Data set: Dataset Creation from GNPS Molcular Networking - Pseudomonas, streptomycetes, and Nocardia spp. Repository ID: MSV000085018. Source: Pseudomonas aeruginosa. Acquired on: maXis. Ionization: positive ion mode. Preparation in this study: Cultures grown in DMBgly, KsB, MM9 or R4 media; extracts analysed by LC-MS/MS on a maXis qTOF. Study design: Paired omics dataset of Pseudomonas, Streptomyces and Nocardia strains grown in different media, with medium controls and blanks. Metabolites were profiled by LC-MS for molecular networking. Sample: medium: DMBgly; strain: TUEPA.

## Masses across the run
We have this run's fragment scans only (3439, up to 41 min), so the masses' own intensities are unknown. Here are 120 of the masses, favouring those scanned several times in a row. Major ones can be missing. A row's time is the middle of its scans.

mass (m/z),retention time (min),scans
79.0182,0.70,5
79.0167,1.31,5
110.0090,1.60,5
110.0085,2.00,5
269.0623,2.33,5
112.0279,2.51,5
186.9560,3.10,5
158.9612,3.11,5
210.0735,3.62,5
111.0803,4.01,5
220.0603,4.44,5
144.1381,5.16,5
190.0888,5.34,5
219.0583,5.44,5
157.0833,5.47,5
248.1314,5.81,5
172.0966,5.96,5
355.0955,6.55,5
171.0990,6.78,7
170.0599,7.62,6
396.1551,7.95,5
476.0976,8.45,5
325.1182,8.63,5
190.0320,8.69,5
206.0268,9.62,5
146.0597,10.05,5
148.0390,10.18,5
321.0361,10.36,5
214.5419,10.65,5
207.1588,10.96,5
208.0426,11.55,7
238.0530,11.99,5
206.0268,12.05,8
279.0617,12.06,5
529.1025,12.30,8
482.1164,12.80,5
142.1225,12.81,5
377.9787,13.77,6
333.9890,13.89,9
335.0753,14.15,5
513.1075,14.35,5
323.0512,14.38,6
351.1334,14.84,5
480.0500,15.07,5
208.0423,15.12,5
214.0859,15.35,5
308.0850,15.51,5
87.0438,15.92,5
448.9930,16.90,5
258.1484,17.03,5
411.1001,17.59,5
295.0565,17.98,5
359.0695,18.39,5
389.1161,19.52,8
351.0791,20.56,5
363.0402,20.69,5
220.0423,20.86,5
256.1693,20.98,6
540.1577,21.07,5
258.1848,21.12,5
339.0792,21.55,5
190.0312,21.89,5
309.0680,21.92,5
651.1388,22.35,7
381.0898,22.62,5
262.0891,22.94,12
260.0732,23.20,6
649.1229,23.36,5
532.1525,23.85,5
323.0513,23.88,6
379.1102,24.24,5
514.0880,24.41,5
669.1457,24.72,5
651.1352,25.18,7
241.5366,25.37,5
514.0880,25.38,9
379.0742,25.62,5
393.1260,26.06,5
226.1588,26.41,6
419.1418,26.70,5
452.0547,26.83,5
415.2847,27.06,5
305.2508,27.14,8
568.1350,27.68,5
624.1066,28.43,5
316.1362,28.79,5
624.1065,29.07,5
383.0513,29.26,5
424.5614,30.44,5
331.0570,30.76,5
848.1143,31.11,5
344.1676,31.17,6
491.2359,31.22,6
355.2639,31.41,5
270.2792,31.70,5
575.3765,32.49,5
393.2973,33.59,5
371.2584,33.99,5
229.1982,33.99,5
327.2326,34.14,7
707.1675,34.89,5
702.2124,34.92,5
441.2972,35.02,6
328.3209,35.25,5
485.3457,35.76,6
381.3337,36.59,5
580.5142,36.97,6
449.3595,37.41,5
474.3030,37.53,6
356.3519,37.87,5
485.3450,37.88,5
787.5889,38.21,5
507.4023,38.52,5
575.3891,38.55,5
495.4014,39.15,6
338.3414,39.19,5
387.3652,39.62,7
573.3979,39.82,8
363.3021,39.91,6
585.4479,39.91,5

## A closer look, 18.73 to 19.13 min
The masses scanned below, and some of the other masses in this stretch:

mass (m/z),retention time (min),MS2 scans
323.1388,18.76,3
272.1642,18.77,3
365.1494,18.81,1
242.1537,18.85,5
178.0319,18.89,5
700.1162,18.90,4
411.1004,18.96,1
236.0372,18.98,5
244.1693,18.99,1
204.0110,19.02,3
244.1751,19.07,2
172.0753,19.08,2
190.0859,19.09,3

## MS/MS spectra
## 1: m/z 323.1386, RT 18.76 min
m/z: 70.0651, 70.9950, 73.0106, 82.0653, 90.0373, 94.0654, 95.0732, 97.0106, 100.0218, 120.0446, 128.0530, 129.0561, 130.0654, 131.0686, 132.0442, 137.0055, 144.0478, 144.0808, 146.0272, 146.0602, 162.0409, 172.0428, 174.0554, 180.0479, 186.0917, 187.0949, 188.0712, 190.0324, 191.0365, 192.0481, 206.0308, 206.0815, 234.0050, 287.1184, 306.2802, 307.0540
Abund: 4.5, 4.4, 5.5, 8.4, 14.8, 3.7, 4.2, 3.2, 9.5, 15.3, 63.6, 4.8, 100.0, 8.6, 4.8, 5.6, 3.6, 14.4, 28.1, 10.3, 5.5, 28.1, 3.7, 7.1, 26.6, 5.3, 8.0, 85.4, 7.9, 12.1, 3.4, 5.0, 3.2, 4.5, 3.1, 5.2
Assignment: Small ions: 162.0409 C6H4N5O+, 144.0808 C10H10N+, 130.0654 C9H8N+, 82.0653 C5H8N+. Often a marker: 130.0654 (indole methylene); isomers are possible.

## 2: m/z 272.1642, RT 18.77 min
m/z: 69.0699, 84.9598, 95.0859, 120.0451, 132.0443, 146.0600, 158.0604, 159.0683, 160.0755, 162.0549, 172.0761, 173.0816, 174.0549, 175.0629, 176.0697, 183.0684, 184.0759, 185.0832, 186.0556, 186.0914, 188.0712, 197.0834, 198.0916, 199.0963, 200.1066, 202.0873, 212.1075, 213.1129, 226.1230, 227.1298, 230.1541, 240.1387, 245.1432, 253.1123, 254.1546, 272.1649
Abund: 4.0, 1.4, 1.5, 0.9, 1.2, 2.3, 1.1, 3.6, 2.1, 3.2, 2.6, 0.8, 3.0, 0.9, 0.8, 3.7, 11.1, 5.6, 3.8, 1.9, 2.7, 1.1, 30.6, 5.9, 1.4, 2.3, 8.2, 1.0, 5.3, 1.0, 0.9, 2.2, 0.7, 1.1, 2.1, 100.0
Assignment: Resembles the [M+H]+ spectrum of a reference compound (CCCCCC=CCc1c(C)c(O)c2ccccc2[n+]1[O-], m/z 286.1802); the precursor differs by -CH2. So [M+H]+ of C17H21NO2. The scaffold is a hypothesis.
Peaks:
- 120.0451: C7H6NO+
- 132.0443: C8H6NO+
- 146.0600: C9H8NO+
- 158.0604: C10H8NO+
- 159.0683: C10H9NO+•
- 160.0755: C10H10NO+
- 162.0549: C9H8NO2+
- 172.0761: C11H10NO+
- 174.0549: C10H8NO2+ (C7H14 lost)
- 183.0684: C12H9NO+•
- 184.0759: C12H10NO+ (C5H12O lost)
- 185.0832: C12H11NO+•
- 186.0556: C11H8NO2+ (C6H14 lost)
- 186.0914: C12H12NO+ (C5H10O lost)
- 188.0712: C11H10NO2+ (C6H12 lost)
- 198.0916: C13H12NO+ (C4H10O lost)
- 200.1066: C13H14NO+ (C4H8O lost)
- 202.0873: C12H12NO2+ (C5H10 lost)
- 212.1075: C14H14NO+ (C3H8O lost)
- 226.1230: C15H16NO+ (C2H6O lost)
- 240.1387: C16H18NO+ (CH4O lost)
- 254.1546: C17H20NO+ (H2O lost)
- 272.1649: C17H22NO2+ (precursor)

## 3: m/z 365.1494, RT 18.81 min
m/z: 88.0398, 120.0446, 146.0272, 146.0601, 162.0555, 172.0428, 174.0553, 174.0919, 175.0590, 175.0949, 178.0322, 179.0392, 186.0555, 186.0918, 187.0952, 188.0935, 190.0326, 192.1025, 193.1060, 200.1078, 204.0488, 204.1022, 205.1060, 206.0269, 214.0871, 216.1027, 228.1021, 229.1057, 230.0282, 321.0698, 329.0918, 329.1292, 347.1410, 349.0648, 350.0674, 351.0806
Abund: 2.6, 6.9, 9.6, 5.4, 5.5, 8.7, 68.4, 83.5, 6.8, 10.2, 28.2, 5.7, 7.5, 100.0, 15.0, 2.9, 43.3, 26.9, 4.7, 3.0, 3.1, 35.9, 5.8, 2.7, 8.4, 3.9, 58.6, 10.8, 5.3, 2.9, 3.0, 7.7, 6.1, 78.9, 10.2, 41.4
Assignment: Likely formula C21H20N2O4 ([M+H]+, ion C21H21N2O4+).
Peaks:
- 120.0446: C7H6NO+
- 146.0601: C9H8NO+
- 162.0555: C9H8NO2+
- 174.0553: C10H8NO2+
- 174.0919: C11H12NO+
- 186.0555: C11H8NO2+
- 186.0918: C12H12NO+
- 192.1025: C11H14NO2+
- 204.1022: C12H14NO2+
- 214.0871: C13H12NO2+
- 228.1021: C14H14NO2+
- 329.1292: C21H17N2O2+ (2 H2O lost)

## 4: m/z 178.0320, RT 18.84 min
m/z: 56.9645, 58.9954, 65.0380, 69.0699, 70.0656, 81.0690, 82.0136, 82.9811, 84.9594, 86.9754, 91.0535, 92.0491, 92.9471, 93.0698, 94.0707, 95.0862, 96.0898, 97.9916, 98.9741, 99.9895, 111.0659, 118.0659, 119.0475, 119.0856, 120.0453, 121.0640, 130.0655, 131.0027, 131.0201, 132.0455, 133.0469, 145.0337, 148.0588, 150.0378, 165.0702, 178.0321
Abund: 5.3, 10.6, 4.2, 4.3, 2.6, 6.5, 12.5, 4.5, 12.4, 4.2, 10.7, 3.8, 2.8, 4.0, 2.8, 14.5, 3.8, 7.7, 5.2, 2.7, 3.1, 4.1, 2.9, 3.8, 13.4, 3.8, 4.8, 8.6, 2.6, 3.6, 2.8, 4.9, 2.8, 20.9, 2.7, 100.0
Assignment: Ion formula probably C9H8NOS+. This scan alone may not settle the call.

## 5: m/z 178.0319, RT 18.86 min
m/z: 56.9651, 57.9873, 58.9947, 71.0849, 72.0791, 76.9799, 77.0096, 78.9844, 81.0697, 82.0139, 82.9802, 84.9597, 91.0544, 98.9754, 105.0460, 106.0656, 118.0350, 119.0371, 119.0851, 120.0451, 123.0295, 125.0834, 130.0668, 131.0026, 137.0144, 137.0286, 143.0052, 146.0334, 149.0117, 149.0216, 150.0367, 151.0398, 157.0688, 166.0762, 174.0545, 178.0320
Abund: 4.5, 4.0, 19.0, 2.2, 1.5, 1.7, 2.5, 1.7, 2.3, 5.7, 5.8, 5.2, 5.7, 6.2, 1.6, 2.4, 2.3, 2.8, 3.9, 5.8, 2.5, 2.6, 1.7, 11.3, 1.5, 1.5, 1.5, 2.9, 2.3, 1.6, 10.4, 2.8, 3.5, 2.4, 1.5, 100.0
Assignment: Likely formula C9H7NOS ([M+H]+, ion C9H8NOS+).

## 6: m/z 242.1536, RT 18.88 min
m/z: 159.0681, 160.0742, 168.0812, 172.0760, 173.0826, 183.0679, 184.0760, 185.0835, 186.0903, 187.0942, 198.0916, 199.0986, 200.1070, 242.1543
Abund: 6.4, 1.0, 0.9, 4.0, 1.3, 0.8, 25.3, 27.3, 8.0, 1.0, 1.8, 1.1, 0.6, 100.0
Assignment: Candidate ion formulas, none certain: C16H20NO+ 0.96. The first would be C16H19NO as [M+H]+. Under C16H20NO+: assigned ions: 198.0916 C13H12NO+, 184.0760 C12H10NO+, 172.0760 C11H10NO+.

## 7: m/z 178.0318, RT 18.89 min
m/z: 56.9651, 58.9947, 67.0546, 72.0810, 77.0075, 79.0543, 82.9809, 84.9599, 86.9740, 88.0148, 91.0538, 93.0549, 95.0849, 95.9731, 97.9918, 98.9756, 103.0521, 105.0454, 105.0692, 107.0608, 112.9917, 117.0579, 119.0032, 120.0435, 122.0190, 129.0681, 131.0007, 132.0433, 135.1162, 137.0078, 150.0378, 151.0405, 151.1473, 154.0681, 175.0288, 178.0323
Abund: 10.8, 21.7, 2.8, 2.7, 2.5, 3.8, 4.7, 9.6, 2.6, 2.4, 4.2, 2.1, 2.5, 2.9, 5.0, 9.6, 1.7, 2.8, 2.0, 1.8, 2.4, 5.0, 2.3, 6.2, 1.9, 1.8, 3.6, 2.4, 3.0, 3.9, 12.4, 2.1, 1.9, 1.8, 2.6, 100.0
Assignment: Ion formula probably C9H8NOS+.

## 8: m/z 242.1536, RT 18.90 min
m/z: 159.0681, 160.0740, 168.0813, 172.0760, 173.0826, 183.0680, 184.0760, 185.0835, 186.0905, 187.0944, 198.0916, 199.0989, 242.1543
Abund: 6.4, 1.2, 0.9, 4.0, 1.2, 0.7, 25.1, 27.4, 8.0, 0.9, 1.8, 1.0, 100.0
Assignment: Neutral losses: C4H8 to 186.0905. Candidate ion formulas, none certain: C16H20NO+ 0.95. The first would be C16H19NO as [M+H]+. Under C16H20NO+: fragments: 198.0916 C13H12NO+, 184.0760 C12H10NO+, 172.0760 C11H10NO+.

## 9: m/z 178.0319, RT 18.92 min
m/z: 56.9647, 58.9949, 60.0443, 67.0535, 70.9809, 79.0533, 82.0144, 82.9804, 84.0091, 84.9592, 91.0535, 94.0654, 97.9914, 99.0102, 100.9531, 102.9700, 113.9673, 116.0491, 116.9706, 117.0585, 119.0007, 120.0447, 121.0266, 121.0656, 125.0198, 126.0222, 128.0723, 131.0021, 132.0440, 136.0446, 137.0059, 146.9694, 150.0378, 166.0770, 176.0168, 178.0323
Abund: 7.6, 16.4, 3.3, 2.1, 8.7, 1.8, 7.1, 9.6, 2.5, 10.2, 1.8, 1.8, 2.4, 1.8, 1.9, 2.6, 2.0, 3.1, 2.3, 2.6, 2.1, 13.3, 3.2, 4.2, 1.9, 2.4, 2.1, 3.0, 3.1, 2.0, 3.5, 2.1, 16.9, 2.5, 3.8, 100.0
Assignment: Likely formula C9H7NOS ([M+H]+, ion C9H8NOS+).

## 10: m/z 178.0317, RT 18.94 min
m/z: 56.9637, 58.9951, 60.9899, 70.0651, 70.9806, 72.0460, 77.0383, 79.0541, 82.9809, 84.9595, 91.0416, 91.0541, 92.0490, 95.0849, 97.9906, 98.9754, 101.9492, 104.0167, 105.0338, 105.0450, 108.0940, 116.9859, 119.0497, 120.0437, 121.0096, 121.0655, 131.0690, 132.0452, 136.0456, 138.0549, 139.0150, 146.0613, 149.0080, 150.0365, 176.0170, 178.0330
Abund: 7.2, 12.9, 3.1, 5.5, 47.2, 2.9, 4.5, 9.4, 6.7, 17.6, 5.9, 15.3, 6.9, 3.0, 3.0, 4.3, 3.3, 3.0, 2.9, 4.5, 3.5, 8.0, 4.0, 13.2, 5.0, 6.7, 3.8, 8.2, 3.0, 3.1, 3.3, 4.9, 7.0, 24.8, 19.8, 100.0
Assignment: Ion formula probably C9H8NOS+. This scan alone may not settle the call.

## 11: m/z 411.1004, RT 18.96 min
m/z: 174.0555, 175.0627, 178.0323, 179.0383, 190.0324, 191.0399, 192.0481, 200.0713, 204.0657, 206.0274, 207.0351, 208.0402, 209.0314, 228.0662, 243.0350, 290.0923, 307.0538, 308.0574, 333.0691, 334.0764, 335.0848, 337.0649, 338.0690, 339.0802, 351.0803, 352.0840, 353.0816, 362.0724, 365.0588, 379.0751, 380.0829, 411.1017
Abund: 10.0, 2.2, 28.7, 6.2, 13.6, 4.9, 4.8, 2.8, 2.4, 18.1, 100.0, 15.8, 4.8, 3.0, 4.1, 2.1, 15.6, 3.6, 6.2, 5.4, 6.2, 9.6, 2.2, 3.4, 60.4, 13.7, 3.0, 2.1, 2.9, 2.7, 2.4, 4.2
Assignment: Ion formula probably C21H19N2O5S+.
Peaks:
- 174.0555: C10H8NO2+
- 178.0323: C9H8NOS+
- 192.0481: C10H10NOS+
- 206.0274: C10H8NO2S+
- 207.0351: C10H9NO2S+•
- 307.0538: C17H11N2O2S+
- 333.0691: C19H13N2O2S+ (C2H6O3 lost)
- 335.0848: C19H15N2O2S+ (C2H4O3 lost)
- 337.0649: C18H13N2O3S+ (C3H6O2 lost)
- 351.0803: C19H15N2O3S+ (C2H4O2 lost)
- 411.1017: C21H19N2O5S+ (precursor)

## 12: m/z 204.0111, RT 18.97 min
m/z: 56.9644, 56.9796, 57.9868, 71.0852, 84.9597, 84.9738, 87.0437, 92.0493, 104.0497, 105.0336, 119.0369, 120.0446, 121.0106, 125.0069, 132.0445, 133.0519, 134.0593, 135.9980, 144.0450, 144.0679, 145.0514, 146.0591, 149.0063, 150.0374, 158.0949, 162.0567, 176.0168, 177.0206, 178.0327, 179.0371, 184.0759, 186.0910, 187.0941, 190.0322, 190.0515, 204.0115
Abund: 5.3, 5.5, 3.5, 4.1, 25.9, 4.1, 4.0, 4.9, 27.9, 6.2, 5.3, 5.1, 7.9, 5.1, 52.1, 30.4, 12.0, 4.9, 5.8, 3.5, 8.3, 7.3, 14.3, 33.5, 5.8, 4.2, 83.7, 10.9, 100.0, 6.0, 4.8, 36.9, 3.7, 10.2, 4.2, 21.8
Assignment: The ion is C10H6NO2S+. May be an in-source fragment. Some main peaks are unassigned, so the spectrum may be mixed.

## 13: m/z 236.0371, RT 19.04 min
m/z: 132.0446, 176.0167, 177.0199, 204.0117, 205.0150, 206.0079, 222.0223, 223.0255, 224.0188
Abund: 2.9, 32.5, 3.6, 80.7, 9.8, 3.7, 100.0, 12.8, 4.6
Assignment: Likely formula C11H9NO3S ([M+H]+, ion C11H10NO3S+).
Candidates for C11H9NO3S [M+H]+, with the chance of each:
- 0.43 methyl 2-(2-hydroxyphenyl)-thiazole-4-carboxylate, COC(=O)c1csc(-c2ccccc2O)n1
- 0.12 methyl 2-(4-hydroxyphenyl)-1,3-thiazole-4-carboxylate, COC(=O)c1csc(-c2ccc(O)cc2)n1
- 0.03 methyl 4-hydroxy-2-sulfanylidene-1H-quinoline-3-carboxylate, COC(=O)c1c(O)c2ccccc2[nH]c1=S
- 0.42 not listed
Peaks:
- 176.0167: C9H6NOS+ (C2H4O2 lost)
- 204.0117: C10H6NO2S+ (CH4O lost)
- 222.0223: C10H8NO3S+ (CH2 lost)

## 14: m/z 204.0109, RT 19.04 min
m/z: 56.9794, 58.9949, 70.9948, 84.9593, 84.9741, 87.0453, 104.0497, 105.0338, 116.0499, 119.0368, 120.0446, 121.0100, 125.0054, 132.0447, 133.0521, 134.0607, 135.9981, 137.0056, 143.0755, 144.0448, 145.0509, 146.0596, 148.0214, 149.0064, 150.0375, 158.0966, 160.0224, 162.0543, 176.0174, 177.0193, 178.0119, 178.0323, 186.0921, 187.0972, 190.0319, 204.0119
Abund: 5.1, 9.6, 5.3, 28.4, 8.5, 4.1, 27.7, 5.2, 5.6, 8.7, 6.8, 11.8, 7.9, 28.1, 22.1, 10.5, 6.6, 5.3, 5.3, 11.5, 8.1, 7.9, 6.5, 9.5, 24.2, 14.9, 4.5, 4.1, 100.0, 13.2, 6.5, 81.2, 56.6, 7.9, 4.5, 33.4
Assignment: The ion is C10H6NO2S+. May be an in-source fragment. Some main peaks are unassigned, so the spectrum may be mixed.

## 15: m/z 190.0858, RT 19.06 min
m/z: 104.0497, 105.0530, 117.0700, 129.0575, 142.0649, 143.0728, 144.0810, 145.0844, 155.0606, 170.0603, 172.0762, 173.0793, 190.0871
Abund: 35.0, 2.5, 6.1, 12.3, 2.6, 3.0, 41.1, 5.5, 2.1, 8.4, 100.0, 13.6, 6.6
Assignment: Likely formula C11H11NO2 ([M+H]+, ion C11H12NO2+).
Peaks:
- 104.0497: C7H6N+ (C4H6O2 lost)
- 117.0700: C9H9+ (C2H3NO2 lost)
- 129.0575: C9H7N+•
- 144.0810: C10H10N+ (CH2O2 lost)
- 172.0762: C11H10NO+ (H2O lost)
- 190.0871: C11H12NO2+ (precursor)

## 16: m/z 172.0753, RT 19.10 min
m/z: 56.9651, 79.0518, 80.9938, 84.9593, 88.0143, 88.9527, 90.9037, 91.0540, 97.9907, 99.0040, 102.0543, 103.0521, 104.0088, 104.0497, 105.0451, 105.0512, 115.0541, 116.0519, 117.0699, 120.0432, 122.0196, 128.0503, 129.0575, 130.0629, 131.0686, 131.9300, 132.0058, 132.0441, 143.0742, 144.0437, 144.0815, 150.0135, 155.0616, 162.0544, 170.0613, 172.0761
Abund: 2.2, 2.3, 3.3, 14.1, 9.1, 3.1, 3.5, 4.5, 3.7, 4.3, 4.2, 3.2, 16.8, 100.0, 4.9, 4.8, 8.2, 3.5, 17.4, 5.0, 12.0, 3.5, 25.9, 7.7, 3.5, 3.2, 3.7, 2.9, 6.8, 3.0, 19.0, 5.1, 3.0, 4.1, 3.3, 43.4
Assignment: Elutes with scan 15, and the two masses fit one molecule, C11H11NO2, as [M+H]+ there and [M+H-H2O]+ here. The ion is then C11H10NO+.
Peaks:
- 91.0540: C7H7+ (C4H3NO lost)
- 104.0497: C7H6N+ (C4H4O lost)
- 115.0541: C9H7+ (C2H3NO lost)
- 117.0699: C9H9+ (C2HNO lost)
- 129.0575: C9H7N+•
- 144.0815: C10H10N+ (CO lost)
- 172.0761: C11H10NO+ (precursor)

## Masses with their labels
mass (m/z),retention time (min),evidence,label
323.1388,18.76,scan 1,no label
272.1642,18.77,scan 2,probably C17H21NO2 [M+H]+
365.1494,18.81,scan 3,probably C21H20N2O4 [M+H]+
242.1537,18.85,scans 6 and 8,no label
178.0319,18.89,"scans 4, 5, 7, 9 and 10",probably C9H7NOS [M+H]+
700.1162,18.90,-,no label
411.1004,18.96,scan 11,tentatively C21H19N2O5S+
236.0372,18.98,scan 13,probably C11H9NO3S [M+H]+
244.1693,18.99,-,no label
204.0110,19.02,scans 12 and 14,probably C10H6NO2S+ (the spectrum may be mixed)
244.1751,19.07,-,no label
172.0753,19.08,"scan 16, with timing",probably [M+H-H2O]+ of the molecule that gives 190.0859 (C11H11NO2)
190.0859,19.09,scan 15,probably C11H11NO2 [M+H]+

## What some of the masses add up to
- At 19.09 min, 2 masses probably come from one molecule, C11H11NO2: 190.0859 [M+H]+ and 172.0753 [M+H-H2O]+.